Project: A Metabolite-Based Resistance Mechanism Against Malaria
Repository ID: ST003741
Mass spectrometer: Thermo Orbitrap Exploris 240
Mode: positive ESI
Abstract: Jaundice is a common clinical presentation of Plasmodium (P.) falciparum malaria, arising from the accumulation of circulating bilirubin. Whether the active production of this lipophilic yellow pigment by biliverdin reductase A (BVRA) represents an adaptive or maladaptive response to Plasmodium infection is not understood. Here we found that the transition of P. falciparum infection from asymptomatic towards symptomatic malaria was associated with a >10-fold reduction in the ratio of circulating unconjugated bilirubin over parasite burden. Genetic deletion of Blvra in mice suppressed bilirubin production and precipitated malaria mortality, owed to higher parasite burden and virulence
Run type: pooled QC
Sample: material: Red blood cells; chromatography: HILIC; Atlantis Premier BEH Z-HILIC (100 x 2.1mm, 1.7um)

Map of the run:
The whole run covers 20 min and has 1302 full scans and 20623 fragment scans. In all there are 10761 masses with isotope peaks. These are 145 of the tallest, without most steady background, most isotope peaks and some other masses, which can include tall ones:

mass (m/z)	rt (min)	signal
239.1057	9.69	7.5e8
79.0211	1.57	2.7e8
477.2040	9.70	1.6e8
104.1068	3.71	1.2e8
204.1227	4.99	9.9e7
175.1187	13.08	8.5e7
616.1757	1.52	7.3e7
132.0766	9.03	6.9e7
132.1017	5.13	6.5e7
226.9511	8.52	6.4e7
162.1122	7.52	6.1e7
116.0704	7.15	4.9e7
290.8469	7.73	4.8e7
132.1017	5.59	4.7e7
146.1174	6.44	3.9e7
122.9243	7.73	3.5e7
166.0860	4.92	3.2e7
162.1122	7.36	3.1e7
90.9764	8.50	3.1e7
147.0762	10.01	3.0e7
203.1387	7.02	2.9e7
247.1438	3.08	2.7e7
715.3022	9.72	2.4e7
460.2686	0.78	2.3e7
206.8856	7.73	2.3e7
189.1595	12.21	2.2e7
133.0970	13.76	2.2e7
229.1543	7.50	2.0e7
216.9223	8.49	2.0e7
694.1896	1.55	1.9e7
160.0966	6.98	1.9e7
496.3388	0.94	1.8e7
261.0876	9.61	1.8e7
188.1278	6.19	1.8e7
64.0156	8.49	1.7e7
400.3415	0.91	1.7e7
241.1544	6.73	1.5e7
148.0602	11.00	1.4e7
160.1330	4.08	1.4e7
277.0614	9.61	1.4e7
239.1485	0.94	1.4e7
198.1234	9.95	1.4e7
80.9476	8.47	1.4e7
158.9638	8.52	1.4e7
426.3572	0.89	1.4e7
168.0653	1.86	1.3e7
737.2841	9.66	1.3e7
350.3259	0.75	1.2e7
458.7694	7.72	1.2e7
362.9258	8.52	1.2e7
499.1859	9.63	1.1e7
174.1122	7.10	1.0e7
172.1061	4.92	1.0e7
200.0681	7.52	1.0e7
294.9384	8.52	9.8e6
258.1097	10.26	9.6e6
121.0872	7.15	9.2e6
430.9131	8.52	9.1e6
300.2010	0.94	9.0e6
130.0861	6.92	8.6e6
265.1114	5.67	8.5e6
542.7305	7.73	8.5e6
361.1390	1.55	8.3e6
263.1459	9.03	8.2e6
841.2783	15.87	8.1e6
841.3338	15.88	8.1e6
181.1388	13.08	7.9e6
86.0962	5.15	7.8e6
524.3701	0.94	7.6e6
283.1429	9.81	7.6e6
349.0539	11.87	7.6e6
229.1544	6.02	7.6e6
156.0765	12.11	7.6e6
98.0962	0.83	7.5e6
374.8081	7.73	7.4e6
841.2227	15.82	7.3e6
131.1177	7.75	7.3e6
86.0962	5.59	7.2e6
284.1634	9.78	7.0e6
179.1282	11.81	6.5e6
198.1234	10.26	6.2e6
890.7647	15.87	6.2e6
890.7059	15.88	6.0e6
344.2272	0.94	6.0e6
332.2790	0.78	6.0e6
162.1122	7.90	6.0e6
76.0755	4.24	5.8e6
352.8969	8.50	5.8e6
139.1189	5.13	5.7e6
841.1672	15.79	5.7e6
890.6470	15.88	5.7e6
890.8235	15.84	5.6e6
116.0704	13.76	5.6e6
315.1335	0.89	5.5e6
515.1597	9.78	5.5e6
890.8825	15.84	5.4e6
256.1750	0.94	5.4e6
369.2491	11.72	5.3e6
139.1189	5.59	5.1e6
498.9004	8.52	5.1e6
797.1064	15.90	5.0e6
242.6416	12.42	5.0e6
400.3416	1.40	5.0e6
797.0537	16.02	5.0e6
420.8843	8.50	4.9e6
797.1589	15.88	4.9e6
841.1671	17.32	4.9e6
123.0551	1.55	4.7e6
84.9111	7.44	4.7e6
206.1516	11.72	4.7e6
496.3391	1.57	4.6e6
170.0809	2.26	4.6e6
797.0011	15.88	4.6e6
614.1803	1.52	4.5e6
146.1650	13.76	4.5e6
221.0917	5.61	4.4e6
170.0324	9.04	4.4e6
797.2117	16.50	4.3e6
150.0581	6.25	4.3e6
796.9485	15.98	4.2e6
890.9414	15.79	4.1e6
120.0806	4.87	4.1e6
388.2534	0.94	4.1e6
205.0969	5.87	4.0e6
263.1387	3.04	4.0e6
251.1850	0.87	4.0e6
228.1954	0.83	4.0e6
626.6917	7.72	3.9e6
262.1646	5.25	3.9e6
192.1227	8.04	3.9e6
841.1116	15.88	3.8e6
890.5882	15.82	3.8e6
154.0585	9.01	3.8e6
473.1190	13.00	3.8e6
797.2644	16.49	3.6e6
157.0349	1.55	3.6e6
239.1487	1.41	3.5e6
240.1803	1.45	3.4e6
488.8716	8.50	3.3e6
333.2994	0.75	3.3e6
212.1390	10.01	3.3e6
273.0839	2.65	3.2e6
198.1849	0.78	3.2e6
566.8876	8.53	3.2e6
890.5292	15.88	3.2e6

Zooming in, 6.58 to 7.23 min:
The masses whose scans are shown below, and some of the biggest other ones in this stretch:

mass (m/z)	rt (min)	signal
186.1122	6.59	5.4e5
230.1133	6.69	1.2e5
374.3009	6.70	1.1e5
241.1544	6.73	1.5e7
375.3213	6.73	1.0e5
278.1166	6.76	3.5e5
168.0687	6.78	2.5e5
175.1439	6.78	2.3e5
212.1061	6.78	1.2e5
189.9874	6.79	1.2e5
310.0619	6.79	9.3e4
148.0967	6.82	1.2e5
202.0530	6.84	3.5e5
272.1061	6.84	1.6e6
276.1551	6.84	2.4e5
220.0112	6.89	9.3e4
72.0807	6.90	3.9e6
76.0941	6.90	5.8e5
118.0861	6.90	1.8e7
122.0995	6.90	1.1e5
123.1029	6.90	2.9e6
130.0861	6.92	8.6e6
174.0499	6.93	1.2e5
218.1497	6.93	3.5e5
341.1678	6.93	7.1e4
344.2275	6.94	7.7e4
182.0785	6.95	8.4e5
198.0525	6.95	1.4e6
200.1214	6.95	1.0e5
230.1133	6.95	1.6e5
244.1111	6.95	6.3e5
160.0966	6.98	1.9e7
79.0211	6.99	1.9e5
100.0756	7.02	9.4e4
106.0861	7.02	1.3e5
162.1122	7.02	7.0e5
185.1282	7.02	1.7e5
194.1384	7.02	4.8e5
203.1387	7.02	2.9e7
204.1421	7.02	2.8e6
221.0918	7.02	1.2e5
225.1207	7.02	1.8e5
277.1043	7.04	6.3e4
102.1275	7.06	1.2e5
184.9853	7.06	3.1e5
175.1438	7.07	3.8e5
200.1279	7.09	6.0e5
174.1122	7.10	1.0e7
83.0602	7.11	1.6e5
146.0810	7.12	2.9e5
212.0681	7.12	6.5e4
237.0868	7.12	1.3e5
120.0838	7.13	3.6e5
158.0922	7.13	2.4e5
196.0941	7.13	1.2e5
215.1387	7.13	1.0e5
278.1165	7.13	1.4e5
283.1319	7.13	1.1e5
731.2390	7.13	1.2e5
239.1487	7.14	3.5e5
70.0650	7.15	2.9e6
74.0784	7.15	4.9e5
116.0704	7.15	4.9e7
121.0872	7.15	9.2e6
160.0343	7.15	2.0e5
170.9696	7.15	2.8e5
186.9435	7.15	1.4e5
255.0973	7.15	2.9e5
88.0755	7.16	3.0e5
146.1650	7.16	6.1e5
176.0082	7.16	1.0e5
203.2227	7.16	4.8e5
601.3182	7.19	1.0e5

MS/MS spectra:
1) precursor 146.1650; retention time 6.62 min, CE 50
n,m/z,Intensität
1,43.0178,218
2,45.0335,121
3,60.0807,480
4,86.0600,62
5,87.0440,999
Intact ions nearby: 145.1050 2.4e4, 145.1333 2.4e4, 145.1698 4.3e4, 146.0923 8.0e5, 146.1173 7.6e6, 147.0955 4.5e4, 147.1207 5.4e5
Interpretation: The ion is C7H20N3+. The spectrum may be mixed.

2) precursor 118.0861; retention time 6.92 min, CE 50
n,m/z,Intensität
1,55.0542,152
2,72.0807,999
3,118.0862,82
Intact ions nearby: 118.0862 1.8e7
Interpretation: The ion is C5H12NO2+. Class: Carboxylic acids and derivatives.
Peaks: 55.0542 = C4H7+ (CH5NO2 lost); 72.0807 = C4H10N+ (CH2O2 lost); 118.0862 = C5H12NO2+ precursor

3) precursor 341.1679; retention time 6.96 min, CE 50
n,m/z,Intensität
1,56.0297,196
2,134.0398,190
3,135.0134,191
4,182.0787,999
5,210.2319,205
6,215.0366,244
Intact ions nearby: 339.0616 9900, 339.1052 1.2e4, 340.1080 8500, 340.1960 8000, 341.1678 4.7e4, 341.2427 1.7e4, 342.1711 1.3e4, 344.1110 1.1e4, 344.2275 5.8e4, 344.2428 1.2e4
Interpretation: The ion is C14H26N2NaO6+. This ion alone may not settle the call.

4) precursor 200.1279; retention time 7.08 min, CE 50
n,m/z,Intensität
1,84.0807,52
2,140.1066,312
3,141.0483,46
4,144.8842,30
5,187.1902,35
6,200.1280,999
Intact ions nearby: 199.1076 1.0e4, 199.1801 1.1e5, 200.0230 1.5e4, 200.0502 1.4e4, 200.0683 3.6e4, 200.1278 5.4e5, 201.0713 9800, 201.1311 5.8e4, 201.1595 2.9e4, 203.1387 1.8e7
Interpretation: The ion is C10H18NO3+.
Peaks: 84.0807 = C5H10N+; 140.1066 = C8H14NO+ (C2H4O2 lost); 200.1280 = C10H18NO3+ precursor

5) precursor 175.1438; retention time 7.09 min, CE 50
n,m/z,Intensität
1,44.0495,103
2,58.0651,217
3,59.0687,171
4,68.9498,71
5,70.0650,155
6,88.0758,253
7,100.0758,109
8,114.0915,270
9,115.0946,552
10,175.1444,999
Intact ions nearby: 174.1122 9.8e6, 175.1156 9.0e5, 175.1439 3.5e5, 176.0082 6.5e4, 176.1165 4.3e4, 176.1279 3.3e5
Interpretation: The ion is C8H19N2O2+. The spectrum may be mixed.
Possible structures for C8H18N2O2 [M+H]+ (probability): 2-[4-(2-hydroxyethyl)piperazin-1-yl]ethanol, OCCN1CCN(CCO)CC1 0.30; 1,7-dioxa-4,10-diazacyclododecane, C1COCCNCCOCCN1 0.05; not listed 0.65
Peaks: 44.0495 = C2H6N+; 58.0651 = C3H8N+; 70.0650 = C4H8N+; 88.0758 = C4H10NO+ (C4H9NO lost); 100.0758 = C5H10NO+ (C3H9NO lost); 114.0915 = C6H12NO+ (C2H7NO lost); 175.1444 = C8H19N2O2+ precursor

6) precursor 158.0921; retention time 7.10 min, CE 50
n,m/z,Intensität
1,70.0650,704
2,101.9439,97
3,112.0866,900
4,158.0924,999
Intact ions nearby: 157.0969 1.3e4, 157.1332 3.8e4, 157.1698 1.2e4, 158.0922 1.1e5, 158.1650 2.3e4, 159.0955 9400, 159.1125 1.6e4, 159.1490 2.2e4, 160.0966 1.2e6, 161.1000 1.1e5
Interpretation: Likely formula C6H11N3O2 ([M+H]+, ion C6H12N3O2+). Class: Carboxylic acids and derivatives.
Peaks: 70.0650 = C4H8N+ (C2H4N2O2 lost); 112.0866 = C5H10N3+ (CH2O2 lost); 158.0924 = C6H12N3O2+ precursor

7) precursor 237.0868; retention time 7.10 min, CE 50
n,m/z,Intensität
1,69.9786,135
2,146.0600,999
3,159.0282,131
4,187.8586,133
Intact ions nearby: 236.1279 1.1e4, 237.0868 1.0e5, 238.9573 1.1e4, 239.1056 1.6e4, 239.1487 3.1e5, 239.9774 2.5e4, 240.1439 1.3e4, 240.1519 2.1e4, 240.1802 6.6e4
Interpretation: Best ion formula, uncertain: C11H13N2O4+.
Possible structures for C11H12N2O4 [M+H]+ (probability): Formylkynurenine, NC(CC(=O)c1ccccc1NC=O)C(=O)O 0.34; not listed 0.66
Peaks: 146.0600 = C9H8NO+ (C2H5NO3 lost)

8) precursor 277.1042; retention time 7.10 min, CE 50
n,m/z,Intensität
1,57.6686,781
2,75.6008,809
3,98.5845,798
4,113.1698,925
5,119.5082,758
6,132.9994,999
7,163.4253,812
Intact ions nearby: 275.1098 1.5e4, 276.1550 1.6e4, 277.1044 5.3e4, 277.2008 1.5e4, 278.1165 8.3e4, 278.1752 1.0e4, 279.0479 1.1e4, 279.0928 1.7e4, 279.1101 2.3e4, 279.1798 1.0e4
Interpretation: The ion is C10H22KO6+. This ion alone may not settle the call. Much of the strong signal is not assigned to this ion.

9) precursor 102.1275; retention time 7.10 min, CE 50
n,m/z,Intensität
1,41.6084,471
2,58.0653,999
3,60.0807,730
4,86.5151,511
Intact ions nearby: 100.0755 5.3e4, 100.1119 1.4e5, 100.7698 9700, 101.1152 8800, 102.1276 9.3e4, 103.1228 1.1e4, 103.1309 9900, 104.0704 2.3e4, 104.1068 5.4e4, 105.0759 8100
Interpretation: The ion is C6H16N+. Class: Organonitrogen compounds. A better scan would help confirm this.
Peaks: 58.0653 = C3H8N+ (C3H8 lost); 60.0807 = C3H10N+ (C3H6 lost)

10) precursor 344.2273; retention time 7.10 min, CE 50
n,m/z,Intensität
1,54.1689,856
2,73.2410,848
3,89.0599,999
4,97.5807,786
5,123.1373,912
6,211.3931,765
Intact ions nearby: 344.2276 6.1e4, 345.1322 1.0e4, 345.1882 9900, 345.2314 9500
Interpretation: Best ion formula, uncertain: C14H34NO8+. A better scan would help confirm this. Much of the strong signal is not assigned to this ion.

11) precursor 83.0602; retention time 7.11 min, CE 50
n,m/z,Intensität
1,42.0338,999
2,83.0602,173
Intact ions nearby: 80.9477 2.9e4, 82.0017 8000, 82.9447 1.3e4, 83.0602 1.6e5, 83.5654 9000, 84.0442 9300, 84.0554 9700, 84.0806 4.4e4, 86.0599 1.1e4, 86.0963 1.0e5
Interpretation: The ion is C4H7N2+. A better scan would help confirm this.
Peaks: 42.0338 = C2H4N+ (C2H3N lost); 83.0602 = C4H7N2+ precursor

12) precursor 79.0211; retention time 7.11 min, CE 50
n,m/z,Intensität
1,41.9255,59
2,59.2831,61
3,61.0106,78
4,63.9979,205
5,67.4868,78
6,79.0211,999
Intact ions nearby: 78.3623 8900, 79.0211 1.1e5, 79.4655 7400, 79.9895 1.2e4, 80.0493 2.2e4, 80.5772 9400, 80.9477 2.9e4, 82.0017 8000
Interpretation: Likely formula C2H6OS ([M+H]+, ion C2H7OS+).
Possible structures for C2H6OS [M+H]+ (probability): Dimethyl sulfoxide, C[S+](C)[O-] 0.37; 2-Mercaptoethanol, OCCS 0.07; 1-sulfanylethanol, CC(O)S 0.04; not listed 0.52
Peaks: 61.0106 = C2H5S+ (H2O lost); 79.0211 = C2H7OS+ precursor

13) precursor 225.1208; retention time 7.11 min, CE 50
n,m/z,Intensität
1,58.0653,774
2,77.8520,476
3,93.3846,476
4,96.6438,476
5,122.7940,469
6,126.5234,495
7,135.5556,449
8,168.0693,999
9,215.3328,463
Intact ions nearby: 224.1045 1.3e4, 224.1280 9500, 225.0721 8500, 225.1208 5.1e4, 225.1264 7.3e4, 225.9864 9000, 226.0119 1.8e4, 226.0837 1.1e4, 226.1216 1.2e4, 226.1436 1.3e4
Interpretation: The ion is C9H18N2NaO3+. This ion alone may not settle the call. Much of the strong signal is not assigned to this ion. The spectrum may be mixed.

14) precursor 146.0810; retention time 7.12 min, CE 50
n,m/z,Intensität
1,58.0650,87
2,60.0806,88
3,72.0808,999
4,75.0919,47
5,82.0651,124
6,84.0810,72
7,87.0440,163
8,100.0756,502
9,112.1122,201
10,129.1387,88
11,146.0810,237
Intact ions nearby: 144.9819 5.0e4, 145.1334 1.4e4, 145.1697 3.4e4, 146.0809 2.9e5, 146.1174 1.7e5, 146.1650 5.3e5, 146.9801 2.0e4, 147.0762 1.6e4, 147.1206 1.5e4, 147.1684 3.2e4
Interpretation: Likely formula C6H11NO3 ([M+H]+, ion C6H12NO3+). Class: Carboxylic acids and derivatives.
Peaks: 58.0650 = C3H8N+ (C3H4O3 lost); 60.0806 = C3H10N+ (C3H2O3 lost); 72.0808 = C4H10N+ (C2H2O3 lost); 82.0651 = C5H8N+ (CH2O2 + H2O lost); 84.0810 = C5H10N+ (CH2O3 lost); 87.0440 = C4H7O2+ (C2H5NO lost); 100.0756 = C5H10NO+ (CH2O2 lost); 146.0810 = C6H12NO3+ precursor

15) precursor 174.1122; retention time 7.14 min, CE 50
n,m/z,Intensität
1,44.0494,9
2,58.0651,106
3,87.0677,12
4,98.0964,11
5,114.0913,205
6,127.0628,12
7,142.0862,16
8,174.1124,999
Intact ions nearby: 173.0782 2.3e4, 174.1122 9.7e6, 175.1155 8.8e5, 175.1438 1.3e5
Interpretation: The ion is C8H16NO3+.
Possible structures for C8H16NO3 [M]+ (probability): COC(=O)C1CC(O)C[N+]1(C)C (in silico) 0.12; COC(=O)C1C(O)CC[N+]1(C)C (in silico) 0.07; not listed 0.81
Peaks: 44.0494 = C2H6N+; 58.0651 = C3H8N+; 98.0964 = C6H12N+ (C2H4O3 lost); 114.0913 = C6H12NO+ (C2H4O2 lost); 142.0862 = C7H12NO2+ (CH4O lost); 174.1124 = C8H16NO3+ precursor

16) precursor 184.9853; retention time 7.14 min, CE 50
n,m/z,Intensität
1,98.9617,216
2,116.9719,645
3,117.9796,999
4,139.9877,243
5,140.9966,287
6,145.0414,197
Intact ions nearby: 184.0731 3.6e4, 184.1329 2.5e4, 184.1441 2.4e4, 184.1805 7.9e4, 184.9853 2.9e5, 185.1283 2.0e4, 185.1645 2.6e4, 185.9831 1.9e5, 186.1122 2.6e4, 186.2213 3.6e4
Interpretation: Likely inorganic or metal-containing ion.

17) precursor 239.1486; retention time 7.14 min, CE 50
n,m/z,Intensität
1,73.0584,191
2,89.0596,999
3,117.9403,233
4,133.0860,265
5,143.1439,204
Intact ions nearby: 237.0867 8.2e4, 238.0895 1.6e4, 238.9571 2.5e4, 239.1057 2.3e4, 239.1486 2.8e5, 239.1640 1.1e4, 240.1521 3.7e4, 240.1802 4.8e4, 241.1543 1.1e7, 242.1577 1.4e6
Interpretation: Tentatively pentaethylene glycol, OCCOCCOCCOCCOCCO (C10H22O6, [M+H]+).
Possible structures for C10H22O6 [M+H]+ (probability): pentaethylene glycol, OCCOCCOCCOCCOCCO 0.59; not listed 0.41
Peaks: 89.0596 = C4H9O2+; 133.0860 = C6H13O3+; 143.1439 = C9H19O+ (CH4O5 lost)

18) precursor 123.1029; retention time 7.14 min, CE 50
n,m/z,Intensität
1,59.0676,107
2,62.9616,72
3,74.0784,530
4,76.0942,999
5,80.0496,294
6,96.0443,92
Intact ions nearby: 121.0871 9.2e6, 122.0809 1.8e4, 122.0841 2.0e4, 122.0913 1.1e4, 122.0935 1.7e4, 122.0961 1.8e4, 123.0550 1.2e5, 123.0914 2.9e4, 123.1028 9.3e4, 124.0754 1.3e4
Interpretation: Low-mass fragments fit 80.0496 C5H6N+. No formula scored well. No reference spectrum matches. The spectrum may be mixed.

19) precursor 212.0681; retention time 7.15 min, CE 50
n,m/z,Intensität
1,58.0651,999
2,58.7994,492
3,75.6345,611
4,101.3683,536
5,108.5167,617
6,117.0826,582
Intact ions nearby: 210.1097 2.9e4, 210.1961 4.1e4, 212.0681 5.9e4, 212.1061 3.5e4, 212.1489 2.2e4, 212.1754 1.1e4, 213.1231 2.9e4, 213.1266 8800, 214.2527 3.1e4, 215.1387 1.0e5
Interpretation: Comes out with scan 15, and the two masses fit one molecule, C8H15NO3, as [M+H]+ there and [M+K]+ here. That would make the ion C8H15KNO3+.

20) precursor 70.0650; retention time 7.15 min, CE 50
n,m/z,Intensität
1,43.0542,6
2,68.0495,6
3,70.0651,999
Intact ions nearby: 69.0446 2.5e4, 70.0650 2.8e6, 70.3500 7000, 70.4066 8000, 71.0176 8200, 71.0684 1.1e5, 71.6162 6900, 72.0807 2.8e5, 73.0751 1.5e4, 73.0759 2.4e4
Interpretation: The ion is C4H8N+.

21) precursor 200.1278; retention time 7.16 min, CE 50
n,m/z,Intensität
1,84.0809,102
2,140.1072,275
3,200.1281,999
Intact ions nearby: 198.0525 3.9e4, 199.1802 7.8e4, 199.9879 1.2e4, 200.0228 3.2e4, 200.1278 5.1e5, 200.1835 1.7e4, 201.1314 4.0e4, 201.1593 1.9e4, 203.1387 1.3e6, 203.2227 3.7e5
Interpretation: The ion is C10H18NO3+.
Peaks: 84.0809 = C5H10N+; 140.1072 = C8H14NO+ (C2H4O2 lost); 200.1281 = C10H18NO3+ precursor

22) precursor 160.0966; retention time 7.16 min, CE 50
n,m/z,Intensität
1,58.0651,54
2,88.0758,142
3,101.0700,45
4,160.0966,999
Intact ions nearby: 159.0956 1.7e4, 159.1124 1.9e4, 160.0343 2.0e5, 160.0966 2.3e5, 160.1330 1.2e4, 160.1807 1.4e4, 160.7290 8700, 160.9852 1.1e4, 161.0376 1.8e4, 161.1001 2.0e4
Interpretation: Tentatively Betonicine, C[N+]1(C)CC(O)CC1C(=O)[O-] (C7H13NO3, [M+H]+). The spectrum may be mixed.
Possible structures (probability): Betonicine, C[N+]1(C)CC(O)CC1C(=O)[O-] as [M+H]+ 0.69; 4-hydroxy-1,1-dimethyl-3-pyrrolidin-1-iumcarboxylic acid, C[N+]1(C)CC(O)C(C(=O)O)C1 as [M]+ 0.03; CN(C)C(C(O)C=O)C(O)CO as [M+H-H2O]+ (in silico) 0.03; not listed 0.25
Peaks: 58.0651 = C3H8N+; 88.0758 = C4H10NO+ (C3H4O2 lost); 160.0966 = C7H14NO3+ precursor

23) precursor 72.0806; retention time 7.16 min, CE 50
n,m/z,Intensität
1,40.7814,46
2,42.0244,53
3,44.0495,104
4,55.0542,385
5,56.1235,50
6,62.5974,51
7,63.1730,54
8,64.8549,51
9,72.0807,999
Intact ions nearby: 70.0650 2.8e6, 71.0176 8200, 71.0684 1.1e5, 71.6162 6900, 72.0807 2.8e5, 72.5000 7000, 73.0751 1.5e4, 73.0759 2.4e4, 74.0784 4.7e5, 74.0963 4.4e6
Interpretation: This mass peaks at the same time as that of scan 2, whose fragments include this mass, so it may be a piece formed before the scan. From this scan alone: Likely formula C4H9N ([M+H]+, ion C4H10N+).
Possible structures for C4H9N [M+H]+ (probability): Pyrrolidine, C1CCNC1 0.18; not listed 0.82
Peaks: 44.0495 = C2H6N+ (C2H4 lost); 55.0542 = C4H7+ (NH3 lost); 72.0807 = C4H10N+ precursor

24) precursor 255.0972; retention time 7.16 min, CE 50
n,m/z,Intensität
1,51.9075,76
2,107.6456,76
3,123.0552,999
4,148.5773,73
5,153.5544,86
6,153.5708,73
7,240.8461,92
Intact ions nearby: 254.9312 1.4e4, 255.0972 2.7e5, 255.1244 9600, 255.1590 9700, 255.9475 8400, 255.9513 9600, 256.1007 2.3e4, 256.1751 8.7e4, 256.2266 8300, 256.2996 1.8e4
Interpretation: The ion is C11H15N2O5+.
Peaks: 123.0552 = C6H7N2O+

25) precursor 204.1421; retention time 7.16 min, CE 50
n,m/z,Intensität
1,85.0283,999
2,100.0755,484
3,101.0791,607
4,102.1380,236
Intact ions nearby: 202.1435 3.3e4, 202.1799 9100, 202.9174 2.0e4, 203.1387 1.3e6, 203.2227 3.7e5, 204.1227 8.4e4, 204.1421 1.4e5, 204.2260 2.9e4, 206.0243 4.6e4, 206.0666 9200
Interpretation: Tentatively N-Acetylisoputreanine, CC(=O)NCCCNCCCC(=O)O (C9H18N2O3, [M+H]+). Class: Carboxylic acids and derivatives. The selected precursor is its M+1 isotope peak.

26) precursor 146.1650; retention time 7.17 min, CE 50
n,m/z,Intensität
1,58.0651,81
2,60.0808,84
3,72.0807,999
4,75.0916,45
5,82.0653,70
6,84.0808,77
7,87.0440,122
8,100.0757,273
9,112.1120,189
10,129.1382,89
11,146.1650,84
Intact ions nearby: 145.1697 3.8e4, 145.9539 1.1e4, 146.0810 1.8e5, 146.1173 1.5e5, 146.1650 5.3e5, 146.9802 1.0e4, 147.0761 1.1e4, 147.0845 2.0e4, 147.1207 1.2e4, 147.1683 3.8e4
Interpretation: spermidine, NCCCCNCCCN; C7H19N3, [M+H]+. No standard was run. Class: Organonitrogen compounds.
Possible structures for C7H19N3 [M+H]+ (probability): spermidine, NCCCCNCCCN 0.92; not listed 0.08
Peaks: 58.0651 = C3H8N+ (C4H12N2 lost); 60.0808 = C3H10N+ (C4H10N2 lost); 72.0807 = C4H10N+ (C3H10N2 lost); 75.0916 = C3H11N2+ (C4H9N lost); 129.1382 = C7H17N2+ (NH3 lost); 146.1650 = C7H20N3+ precursor

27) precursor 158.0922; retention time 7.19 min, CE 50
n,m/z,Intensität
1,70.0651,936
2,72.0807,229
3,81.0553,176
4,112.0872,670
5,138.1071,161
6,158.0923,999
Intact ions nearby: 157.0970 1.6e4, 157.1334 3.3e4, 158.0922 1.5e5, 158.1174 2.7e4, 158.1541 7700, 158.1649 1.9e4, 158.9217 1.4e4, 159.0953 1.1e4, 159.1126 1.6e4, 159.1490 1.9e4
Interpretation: Likely formula C6H11N3O2 ([M+H]+, ion C6H12N3O2+). Class: Carboxylic acids and derivatives.
Peaks: 70.0651 = C4H8N+ (C2H4N2O2 lost); 72.0807 = C4H10N+ (C2H2N2O2 lost); 112.0872 = C5H10N3+ (CH2O2 lost); 158.0923 = C6H12N3O2+ precursor

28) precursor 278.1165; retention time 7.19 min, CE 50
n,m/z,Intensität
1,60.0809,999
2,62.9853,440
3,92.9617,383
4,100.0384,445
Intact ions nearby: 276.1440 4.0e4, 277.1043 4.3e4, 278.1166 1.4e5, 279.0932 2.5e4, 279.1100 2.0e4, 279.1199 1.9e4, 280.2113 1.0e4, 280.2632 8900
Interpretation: The ion is C10H20N3O4S+. A better scan would help confirm this.
Peaks: 60.0809 = C3H10N+; 100.0384 = C4H6NO2+

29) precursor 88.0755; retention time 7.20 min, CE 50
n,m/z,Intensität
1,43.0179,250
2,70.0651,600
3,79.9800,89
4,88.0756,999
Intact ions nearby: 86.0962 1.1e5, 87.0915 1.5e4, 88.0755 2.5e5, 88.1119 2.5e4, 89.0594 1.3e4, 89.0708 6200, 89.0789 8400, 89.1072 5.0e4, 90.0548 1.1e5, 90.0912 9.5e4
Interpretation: The ion is C4H10NO+. Possibly formed in the source.
Peaks: 43.0179 = C2H3O+ (C2H7N lost); 70.0651 = C4H8N+ (H2O lost); 88.0756 = C4H10NO+ precursor

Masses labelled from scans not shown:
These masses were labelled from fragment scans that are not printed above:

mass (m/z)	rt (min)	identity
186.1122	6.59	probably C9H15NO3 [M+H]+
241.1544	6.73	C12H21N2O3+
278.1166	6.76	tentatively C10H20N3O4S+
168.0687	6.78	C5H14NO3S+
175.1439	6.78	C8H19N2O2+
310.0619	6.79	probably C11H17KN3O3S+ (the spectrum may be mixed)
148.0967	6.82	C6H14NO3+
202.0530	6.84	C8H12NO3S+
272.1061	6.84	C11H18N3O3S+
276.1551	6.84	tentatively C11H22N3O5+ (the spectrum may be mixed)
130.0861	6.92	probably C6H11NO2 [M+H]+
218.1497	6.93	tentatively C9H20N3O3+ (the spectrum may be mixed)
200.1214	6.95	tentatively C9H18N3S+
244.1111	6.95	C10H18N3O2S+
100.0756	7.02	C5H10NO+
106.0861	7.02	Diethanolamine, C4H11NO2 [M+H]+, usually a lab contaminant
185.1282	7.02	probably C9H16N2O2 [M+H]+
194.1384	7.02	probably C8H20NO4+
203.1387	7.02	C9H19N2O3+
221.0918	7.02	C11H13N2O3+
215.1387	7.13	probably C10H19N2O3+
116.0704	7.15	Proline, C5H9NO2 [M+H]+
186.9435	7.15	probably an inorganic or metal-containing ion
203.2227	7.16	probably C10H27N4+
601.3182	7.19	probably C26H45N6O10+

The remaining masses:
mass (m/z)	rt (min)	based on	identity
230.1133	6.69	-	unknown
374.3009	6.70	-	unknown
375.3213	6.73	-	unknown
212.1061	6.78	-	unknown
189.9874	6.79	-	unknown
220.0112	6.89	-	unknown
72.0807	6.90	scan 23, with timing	C4H10N+, probably an in-source fragment of the molecule that gives 118.0861 (C5H12NO2+)
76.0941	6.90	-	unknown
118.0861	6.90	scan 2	C5H12NO2+
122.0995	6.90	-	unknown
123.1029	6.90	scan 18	unknown
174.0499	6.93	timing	probably [M+2Na-H]+ of the molecule that gives 130.0861 (C6H11NO2)
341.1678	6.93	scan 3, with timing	probably [2M+Na]+ of the molecule that gives 160.0966 (tentatively Betonicine)
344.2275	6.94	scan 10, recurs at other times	tentatively C14H34NO8+ (the spectrum may be mixed) (perhaps background, or a peak's tail)
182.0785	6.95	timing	probably [M+Na]+ of the molecule that gives 160.0966 (tentatively Betonicine)
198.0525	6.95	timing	probably [M+K]+ of the molecule that gives 160.0966 (tentatively Betonicine)
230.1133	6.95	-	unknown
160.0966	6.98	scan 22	tentatively Betonicine, C7H13NO3 [M+H]+ (the spectrum may be mixed)
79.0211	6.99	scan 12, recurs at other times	probably C2H6OS [M+H]+ (perhaps background, or a peak's tail)
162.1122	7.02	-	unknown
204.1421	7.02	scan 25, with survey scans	probably an isotope peak of 203.1387
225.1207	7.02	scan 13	probably C9H18N2NaO3+ (the spectrum may be mixed)
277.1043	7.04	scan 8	probably C10H22KO6+ (the spectrum may be mixed)
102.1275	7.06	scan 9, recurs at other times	probably C6H16N+ (perhaps background, or a peak's tail)
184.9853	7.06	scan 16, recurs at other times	probably an inorganic or metal-containing ion (perhaps background, or a peak's tail)
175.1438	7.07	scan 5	C8H19N2O2+ (the spectrum may be mixed)
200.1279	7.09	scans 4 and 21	C10H18NO3+
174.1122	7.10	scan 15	C8H16NO3+, which with 196.0941 and 212.0681 fits [M+H]+ of C8H15NO3
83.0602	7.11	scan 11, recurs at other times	probably C4H7N2+ (perhaps background, or a peak's tail)
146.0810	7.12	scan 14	probably C6H11NO3 [M+H]+
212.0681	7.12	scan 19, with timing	probably [M+K]+ of the molecule that gives 174.1122 (C8H15NO3)
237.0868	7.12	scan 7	tentatively C11H13N2O4+
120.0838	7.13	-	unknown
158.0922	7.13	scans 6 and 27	probably C6H11N3O2 [M+H]+
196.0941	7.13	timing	probably [M+Na]+ of the molecule that gives 174.1122 (C8H15NO3)
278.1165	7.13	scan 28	probably C10H20N3O4S+
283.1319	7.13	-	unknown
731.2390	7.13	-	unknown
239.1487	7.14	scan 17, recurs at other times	tentatively pentaethylene glycol, C10H22O6 [M+H]+, usually a lab contaminant (perhaps background, or a peak's tail)
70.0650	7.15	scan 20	probably C4H8N+
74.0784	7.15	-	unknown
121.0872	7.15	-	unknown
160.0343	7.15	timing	probably [M+2Na-H]+ of the molecule that gives 116.0704 (Proline)
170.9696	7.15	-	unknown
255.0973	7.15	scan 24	C11H15N2O5+
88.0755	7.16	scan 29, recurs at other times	C4H10NO+ (perhaps background, or a peak's tail)
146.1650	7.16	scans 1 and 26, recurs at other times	spermidine, C7H19N3 [M+H]+ (perhaps background, or a peak's tail)
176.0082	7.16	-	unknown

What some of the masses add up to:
- At 6.92 min, 2 masses probably come from one molecule, C6H11NO2: 130.0861 [M+H]+ and 174.0499 [M+2Na-H]+.
- At 6.98 min, 4 masses probably come from one molecule, tentatively Betonicine (C7H13NO3): 160.0966 [M+H]+, 182.0785 [M+Na]+, 198.0525 [M+K]+ and 341.1678 [2M+Na]+.
- At 7.10 min, 3 masses probably come from one molecule, C8H15NO3: 174.1122 [M+H]+, 196.0941 [M+Na]+ and 212.0681 [M+K]+.
- At 7.15 min, 2 masses probably come from one molecule, Proline (C5H9NO2): 116.0704 [M+H]+ and 160.0343 [M+2Na-H]+.